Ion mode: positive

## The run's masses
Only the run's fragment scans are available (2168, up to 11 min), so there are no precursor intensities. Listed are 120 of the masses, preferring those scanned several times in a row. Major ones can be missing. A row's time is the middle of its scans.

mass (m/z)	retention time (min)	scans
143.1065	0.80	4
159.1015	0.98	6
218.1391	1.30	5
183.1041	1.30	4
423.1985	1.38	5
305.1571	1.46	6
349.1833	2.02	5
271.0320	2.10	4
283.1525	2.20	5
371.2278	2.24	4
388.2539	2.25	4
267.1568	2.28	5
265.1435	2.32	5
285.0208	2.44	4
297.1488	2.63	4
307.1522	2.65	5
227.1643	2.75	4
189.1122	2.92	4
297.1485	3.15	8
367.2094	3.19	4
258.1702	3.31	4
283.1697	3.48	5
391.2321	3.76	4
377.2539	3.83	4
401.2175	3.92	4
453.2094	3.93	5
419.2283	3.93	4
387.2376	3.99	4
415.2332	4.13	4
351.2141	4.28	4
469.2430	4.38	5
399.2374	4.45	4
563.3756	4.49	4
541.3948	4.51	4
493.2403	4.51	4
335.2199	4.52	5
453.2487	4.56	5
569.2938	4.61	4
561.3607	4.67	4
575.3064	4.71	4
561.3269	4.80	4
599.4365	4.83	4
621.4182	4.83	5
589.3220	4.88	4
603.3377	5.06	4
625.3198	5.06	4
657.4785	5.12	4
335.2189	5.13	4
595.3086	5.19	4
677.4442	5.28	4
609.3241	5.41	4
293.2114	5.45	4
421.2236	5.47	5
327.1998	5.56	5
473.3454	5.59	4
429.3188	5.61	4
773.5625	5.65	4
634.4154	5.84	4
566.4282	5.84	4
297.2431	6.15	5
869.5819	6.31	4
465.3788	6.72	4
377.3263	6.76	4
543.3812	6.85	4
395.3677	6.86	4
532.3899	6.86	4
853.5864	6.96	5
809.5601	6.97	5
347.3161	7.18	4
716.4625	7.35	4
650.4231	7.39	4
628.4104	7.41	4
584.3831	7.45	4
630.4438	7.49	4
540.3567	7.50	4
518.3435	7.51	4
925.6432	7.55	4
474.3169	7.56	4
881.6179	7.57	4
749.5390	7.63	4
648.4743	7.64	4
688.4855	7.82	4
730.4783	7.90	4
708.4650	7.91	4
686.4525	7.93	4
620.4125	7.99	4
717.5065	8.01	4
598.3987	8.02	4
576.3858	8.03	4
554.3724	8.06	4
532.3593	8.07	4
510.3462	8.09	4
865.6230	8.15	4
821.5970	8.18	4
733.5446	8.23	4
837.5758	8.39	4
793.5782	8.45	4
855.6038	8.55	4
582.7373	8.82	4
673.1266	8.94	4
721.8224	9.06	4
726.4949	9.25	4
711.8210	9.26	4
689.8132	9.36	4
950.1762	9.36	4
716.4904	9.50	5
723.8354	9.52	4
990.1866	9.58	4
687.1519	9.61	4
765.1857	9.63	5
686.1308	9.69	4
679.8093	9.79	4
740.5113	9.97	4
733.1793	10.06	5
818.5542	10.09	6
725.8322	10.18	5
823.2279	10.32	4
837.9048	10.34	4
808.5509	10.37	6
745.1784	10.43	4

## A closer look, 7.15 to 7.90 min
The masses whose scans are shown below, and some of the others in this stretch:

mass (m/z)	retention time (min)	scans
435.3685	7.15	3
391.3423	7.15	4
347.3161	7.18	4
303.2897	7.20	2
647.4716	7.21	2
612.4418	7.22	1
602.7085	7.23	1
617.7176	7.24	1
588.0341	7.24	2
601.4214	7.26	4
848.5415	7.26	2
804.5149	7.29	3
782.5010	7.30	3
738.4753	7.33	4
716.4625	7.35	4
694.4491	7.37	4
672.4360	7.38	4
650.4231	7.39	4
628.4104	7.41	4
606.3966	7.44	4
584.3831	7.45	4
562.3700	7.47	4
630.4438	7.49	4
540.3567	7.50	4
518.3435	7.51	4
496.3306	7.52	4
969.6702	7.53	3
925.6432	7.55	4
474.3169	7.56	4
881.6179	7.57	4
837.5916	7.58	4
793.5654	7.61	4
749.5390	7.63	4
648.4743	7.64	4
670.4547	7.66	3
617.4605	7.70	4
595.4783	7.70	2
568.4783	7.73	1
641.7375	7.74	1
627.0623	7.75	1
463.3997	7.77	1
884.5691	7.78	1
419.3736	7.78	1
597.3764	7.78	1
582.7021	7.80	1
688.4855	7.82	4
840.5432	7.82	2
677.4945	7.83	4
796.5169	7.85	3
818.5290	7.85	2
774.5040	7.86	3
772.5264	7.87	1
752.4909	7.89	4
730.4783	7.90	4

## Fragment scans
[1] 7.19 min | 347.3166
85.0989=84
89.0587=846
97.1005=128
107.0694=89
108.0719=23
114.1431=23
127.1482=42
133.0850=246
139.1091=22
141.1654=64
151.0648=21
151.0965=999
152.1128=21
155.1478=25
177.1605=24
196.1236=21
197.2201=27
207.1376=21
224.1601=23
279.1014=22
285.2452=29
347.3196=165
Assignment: Ion C20H43O4+, likely [M+H]+ of C20H42O4; structure open. A better scan would help confirm this. Confidence 0.85.
Peaks: m/z 97.1005 C7H13+; m/z 107.0694 C4H11O3+; m/z 127.1482 C9H19+; m/z 151.0965 C6H15O4+ (loss of C14H28)
Candidates for C20H42O4 [M+H]+, with the chance of each: 2-[2-(2-tetradecoxyethoxy)ethoxy]ethanol, CCCCCCCCCCCCCCOCCOCCOCCO (0.34); 2-[2-(2-tetradecan-5-yloxyethoxy)ethoxy]ethanol, CCCCCCCCCC(CCCC)OCCOCCOCCO (0.03); other (0.63)

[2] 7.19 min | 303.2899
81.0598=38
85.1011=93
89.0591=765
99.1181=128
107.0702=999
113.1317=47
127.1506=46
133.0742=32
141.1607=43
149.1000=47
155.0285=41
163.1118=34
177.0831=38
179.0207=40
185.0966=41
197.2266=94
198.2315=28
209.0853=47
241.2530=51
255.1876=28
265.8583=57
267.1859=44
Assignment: [M+H]+ of C18H38O3; a weak lead is 2-(2-tetradecoxyethoxy)ethanol, CCCCCCCCCCCCCCOCCOCCO or something close to it. Confidence 0.51.
Peaks: m/z 85.1011 C6H13+; m/z 107.0702 C4H11O3+ (loss of C14H28); m/z 113.1317 C8H17+ (loss of C10H22O3); m/z 197.2266 C14H29+ (loss of C4H10O3); m/z 241.2530 C16H33O+ (loss of C2H6O2)

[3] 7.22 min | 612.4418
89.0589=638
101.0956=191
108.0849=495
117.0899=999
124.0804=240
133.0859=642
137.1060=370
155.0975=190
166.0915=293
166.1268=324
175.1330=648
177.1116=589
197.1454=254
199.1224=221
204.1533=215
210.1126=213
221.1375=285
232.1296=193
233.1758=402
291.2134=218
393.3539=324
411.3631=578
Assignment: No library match. No confident formula. By mass alone: 133.0859 C6H13O3+, 89.0589 C4H9O2+. Commonly read as 133.0859 (polyethylene glycol unit), 89.0589 (polyethylene glycol unit), though other structures fit.

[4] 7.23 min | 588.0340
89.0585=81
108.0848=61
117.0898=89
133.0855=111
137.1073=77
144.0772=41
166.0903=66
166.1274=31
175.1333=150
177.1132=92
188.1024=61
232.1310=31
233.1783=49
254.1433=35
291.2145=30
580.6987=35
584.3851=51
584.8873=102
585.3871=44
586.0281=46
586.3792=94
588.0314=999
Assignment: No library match. No confident formula. By mass alone: 137.1073 C8H13N2+.

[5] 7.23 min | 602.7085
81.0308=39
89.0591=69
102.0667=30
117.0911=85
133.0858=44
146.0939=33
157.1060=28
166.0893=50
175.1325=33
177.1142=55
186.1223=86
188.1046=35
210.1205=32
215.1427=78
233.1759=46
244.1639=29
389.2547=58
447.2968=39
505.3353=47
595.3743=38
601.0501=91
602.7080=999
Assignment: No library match. No confident formula. By mass alone: 133.0858 C6H13O3+, 117.0911 C6H13O2+, 89.0591 C4H9O2+. Commonly read as 133.0858 (polyethylene glycol unit), 89.0591 (polyethylene glycol unit), though other structures fit.

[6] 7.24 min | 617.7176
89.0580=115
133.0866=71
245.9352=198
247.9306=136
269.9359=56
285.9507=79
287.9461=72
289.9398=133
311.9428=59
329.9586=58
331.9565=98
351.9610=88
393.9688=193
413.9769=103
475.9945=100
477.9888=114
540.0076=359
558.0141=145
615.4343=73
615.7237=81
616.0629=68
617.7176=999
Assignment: Reads as inorganic or metal-containing ion. Confidence 0.80.

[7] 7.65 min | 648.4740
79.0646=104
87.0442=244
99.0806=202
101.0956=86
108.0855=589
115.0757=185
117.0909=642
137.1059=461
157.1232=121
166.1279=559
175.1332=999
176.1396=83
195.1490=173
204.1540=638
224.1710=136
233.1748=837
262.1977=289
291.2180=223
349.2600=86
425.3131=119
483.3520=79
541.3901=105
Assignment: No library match. No confident formula. By mass alone: 117.0909 C6H13O2+, 115.0757 C6H11O2+, 99.0806 C6H11O+, 87.0442 C4H7O2+.

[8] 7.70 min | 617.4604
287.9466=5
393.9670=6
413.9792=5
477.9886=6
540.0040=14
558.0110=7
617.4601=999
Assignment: Composition C32H66NaO9+; not identified further. This ion alone may not settle the call.

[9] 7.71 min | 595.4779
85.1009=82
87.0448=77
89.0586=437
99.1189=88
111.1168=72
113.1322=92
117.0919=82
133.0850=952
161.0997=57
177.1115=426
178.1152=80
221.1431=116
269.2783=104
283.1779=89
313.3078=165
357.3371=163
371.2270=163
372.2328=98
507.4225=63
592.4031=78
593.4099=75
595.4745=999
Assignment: Ion C32H67O9+, likely [M+H]+ of C32H66O9; structure open. A better scan would help confirm this. Confidence 0.77.
Peaks: m/z 85.1009 C6H13+; m/z 87.0448 C4H7O2+; m/z 111.1168 C8H15+; m/z 113.1322 C8H17+; m/z 357.3371 C22H45O3+; m/z 371.2270 C16H35O9+; m/z 595.4745 precursor
Candidates for C32H66O9 [M+H]+, with the chance of each: CCCCCCCCCCCCCCCCOCCOCCOCCOCCOCCOCCOCCOCCO (0.31); other (0.69)

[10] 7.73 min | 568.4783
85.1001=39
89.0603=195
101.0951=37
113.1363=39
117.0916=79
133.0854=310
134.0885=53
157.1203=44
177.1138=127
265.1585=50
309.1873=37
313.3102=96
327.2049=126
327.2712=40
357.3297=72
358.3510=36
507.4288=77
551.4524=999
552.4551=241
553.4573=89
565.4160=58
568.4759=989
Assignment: Best ion formula, uncertain: C30H66NO8+. This ion alone may not settle the call. Confidence 0.87.
Peaks: m/z 117.0916 C6H13O2+; m/z 551.4524 C30H63O8+ (loss of NH3); m/z 568.4759 precursor

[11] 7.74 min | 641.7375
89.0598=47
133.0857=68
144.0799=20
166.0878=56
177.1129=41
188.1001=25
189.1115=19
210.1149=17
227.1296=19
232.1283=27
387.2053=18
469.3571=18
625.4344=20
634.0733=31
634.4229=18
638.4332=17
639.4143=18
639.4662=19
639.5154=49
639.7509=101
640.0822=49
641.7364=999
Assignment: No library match. No confident formula. By mass alone: 144.0799 C10H10N+, 133.0857 C6H13O3+, 89.0598 C4H9O2+. Commonly read as 133.0857 (polyethylene glycol unit), 89.0598 (polyethylene glycol unit), though other structures fit.

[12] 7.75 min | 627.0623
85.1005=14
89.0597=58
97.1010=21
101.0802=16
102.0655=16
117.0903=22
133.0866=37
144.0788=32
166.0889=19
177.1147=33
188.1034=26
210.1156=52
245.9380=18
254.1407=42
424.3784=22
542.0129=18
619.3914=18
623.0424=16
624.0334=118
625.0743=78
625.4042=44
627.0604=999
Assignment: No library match. No confident formula. By mass alone: 102.0655 C3H8N3O+, 97.1010 C7H13+, 89.0597 C4H9O2+, 85.1005 C6H13+. Commonly read as 89.0597 (polyethylene glycol unit), though other structures fit.

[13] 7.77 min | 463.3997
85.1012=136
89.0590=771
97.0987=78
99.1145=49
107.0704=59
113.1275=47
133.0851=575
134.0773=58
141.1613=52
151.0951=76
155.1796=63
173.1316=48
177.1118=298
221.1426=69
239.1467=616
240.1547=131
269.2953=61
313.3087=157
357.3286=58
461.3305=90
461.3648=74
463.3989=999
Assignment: Ion C26H55O6+, likely [M+H]+ of C26H54O6; structure open. A better scan would help confirm this. Confidence 0.76.
Peaks: m/z 85.1012 C6H13+; m/z 107.0704 C4H11O3+; m/z 155.1796 C11H23+; m/z 173.1316 C13H17+; m/z 313.3087 C20H41O2+ (loss of C6H14O4); m/z 463.3989 precursor
Candidates for C26H54O6 [M+H]+, with the chance of each: 2-[2-[2-[2-(2-hexadecoxyethoxy)ethoxy]ethoxy]ethoxy]ethanol, CCCCCCCCCCCCCCCCOCCOCCOCCOCCOCCO (0.28); CCCCCCCCCCOCCOCCOCCOCCOCCOCCCCCC (0.03); other (0.69)

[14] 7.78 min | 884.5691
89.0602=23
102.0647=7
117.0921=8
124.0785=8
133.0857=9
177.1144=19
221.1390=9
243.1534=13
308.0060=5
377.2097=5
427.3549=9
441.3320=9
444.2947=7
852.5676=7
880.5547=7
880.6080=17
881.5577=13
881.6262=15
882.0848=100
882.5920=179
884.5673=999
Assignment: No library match. No confident formula. By mass alone: 133.0857 C6H13O3+, 89.0602 C4H9O2+.

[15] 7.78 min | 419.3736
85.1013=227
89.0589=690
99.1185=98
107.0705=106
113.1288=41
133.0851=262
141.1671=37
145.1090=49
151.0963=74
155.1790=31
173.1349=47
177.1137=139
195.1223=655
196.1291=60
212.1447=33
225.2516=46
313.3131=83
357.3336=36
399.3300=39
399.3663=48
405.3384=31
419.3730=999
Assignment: [M+H]+ of C24H50O5; a weak lead is 2-[2-[2-(2-hexadecoxyethoxy)ethoxy]ethoxy]ethanol, CCCCCCCCCCCCCCCCOCCOCCOCCOCCO or something close to it. A better scan would help confirm this. Confidence 0.62.
Peaks: m/z 85.1013 C6H13+; m/z 107.0705 C4H11O3+; m/z 151.0963 C6H15O4+; m/z 155.1790 C11H23+; m/z 195.1223 C8H19O5+; m/z 419.3730 precursor

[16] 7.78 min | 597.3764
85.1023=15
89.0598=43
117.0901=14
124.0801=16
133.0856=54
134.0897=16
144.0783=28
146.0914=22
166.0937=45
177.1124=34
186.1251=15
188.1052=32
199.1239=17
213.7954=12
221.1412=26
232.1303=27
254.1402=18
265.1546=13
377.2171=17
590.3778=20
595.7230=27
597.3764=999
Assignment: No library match. No confident formula. By mass alone: 133.0856 C6H13O3+, 89.0598 C4H9O2+. Commonly read as 133.0856 (polyethylene glycol unit), 89.0598 (polyethylene glycol unit), though other structures fit.

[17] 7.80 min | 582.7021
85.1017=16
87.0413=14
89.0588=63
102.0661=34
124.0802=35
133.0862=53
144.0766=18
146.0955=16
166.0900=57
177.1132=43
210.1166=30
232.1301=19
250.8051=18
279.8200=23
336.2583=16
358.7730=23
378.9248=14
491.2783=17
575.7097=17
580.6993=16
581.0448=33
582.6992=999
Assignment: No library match. No confident formula. By mass alone: 146.0955 C10H12N+, 144.0766 C5H10N3O2+, 133.0862 C6H13O3+, 102.0661 C3H8N3O+, 85.1017 C6H13+. Commonly read as 133.0862 (polyethylene glycol unit), though other structures fit.

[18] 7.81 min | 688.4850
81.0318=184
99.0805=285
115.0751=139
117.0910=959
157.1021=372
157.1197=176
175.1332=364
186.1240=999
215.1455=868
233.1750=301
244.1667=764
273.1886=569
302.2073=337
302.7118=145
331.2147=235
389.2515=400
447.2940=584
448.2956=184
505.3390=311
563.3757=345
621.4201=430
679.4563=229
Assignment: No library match. No confident formula. By mass alone: 117.0910 C6H13O2+, 115.0751 C6H11O2+, 99.0805 C6H11O+.

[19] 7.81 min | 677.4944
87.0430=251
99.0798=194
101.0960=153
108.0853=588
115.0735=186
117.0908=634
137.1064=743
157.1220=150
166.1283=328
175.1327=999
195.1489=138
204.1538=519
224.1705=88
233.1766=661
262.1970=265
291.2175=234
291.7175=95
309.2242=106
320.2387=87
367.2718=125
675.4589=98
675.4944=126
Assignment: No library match. No confident formula. By mass alone: 157.1220 C9H17O2+, 117.0908 C6H13O2+, 101.0960 C6H13O+.

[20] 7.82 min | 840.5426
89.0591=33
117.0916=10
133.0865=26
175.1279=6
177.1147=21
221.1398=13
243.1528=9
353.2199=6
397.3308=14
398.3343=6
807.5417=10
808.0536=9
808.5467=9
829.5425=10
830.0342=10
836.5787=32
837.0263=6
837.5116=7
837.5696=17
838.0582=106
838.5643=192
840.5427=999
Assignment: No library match. No confident formula. By mass alone: 117.0916 C6H13O2+, 89.0591 C4H9O2+. Commonly read as 89.0591 (polyethylene glycol unit), though other structures fit.

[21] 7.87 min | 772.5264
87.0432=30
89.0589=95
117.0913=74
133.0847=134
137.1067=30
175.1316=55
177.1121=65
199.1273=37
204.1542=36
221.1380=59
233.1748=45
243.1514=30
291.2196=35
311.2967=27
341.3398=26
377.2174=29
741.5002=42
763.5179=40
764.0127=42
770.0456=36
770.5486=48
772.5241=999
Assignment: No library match. No confident formula. By mass alone: 137.1067 C8H13N2+, 117.0913 C6H13O2+, 89.0589 C4H9O2+, 87.0432 C4H7O2+. Commonly read as 89.0589 (polyethylene glycol unit), though other structures fit.

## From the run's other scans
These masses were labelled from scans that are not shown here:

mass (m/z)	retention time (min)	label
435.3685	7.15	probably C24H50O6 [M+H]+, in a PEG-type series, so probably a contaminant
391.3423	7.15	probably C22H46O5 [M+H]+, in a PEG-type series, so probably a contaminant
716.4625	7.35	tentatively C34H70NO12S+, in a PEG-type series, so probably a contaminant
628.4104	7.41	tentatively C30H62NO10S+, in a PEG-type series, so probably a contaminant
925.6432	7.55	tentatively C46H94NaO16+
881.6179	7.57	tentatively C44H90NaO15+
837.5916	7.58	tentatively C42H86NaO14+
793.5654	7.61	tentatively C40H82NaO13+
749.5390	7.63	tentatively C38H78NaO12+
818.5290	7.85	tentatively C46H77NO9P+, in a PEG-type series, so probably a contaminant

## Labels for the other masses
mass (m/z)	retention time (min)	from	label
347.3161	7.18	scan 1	probably C20H42O4 [M+H]+, in a PEG-type series, so probably a contaminant
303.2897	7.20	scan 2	tentatively 2-(2-tetradecoxyethoxy)ethanol or an isomer, C18H38O3 [M+H]+, usually a lab contaminant
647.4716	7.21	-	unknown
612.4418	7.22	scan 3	unknown
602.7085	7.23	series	probably an ethoxylated polymer, one of a series with steps of C2H4O
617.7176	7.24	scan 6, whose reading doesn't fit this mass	unknown
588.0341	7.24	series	probably an ethoxylated polymer, one of a series with steps of C2H4O
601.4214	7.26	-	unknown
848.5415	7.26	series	probably an ethoxylated polymer, one of a series with steps of C2H4O
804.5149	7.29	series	probably an ethoxylated polymer, one of a series with steps of C2H4O
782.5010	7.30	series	probably an ethoxylated polymer, one of a series with steps of C2H4O
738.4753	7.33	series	probably an ethoxylated polymer, one of a series with steps of C2H4O
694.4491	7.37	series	probably an ethoxylated polymer, one of a series with steps of C2H4O
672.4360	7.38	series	probably an ethoxylated polymer, one of a series with steps of C2H4O
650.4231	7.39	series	probably an ethoxylated polymer, one of a series with steps of C2H4O
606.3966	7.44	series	probably an ethoxylated polymer, one of a series with steps of C2H4O
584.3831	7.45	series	probably an ethoxylated polymer, one of a series with steps of C2H4O
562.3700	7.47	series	probably an ethoxylated polymer, one of a series with steps of C2H4O
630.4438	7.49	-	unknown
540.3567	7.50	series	probably an ethoxylated polymer, one of a series with steps of C2H4O
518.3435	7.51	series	probably an ethoxylated polymer, one of a series with steps of C2H4O
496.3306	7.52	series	probably an ethoxylated polymer, one of a series with steps of C2H4O
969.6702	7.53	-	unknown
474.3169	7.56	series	probably an ethoxylated polymer, one of a series with steps of C2H4O
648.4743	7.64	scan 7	unknown
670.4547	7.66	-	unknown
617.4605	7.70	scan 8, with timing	probably [M+Na]+ of the molecule that gives 595.4783 (C32H66O9)
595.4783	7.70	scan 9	probably C32H66O9 [M+H]+
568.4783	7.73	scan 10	tentatively C30H66NO8+
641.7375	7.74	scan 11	unknown
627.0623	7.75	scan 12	unknown
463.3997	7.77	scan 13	probably C26H54O6 [M+H]+
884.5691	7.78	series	probably an ethoxylated polymer, one of a series with steps of C2H4O
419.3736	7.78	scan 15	tentatively 2-[2-[2-(2-hexadecoxyethoxy)ethoxy]ethoxy]ethanol or an isomer, C24H50O5 [M+H]+, usually a lab contaminant
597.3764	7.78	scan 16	unknown
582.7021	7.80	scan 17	unknown
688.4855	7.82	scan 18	unknown
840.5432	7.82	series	probably an ethoxylated polymer, one of a series with steps of C2H4O
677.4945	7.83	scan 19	unknown
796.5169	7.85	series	probably an ethoxylated polymer, one of a series with steps of C2H4O
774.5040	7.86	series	probably an ethoxylated polymer, one of a series with steps of C2H4O
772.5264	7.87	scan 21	unknown
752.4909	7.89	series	probably an ethoxylated polymer, one of a series with steps of C2H4O
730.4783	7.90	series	probably an ethoxylated polymer, one of a series with steps of C2H4O

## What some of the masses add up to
- At 7.70 min, 2 masses probably come from one molecule, C32H66O9: 595.4783 [M+H]+ and 617.4605 [M+Na]+.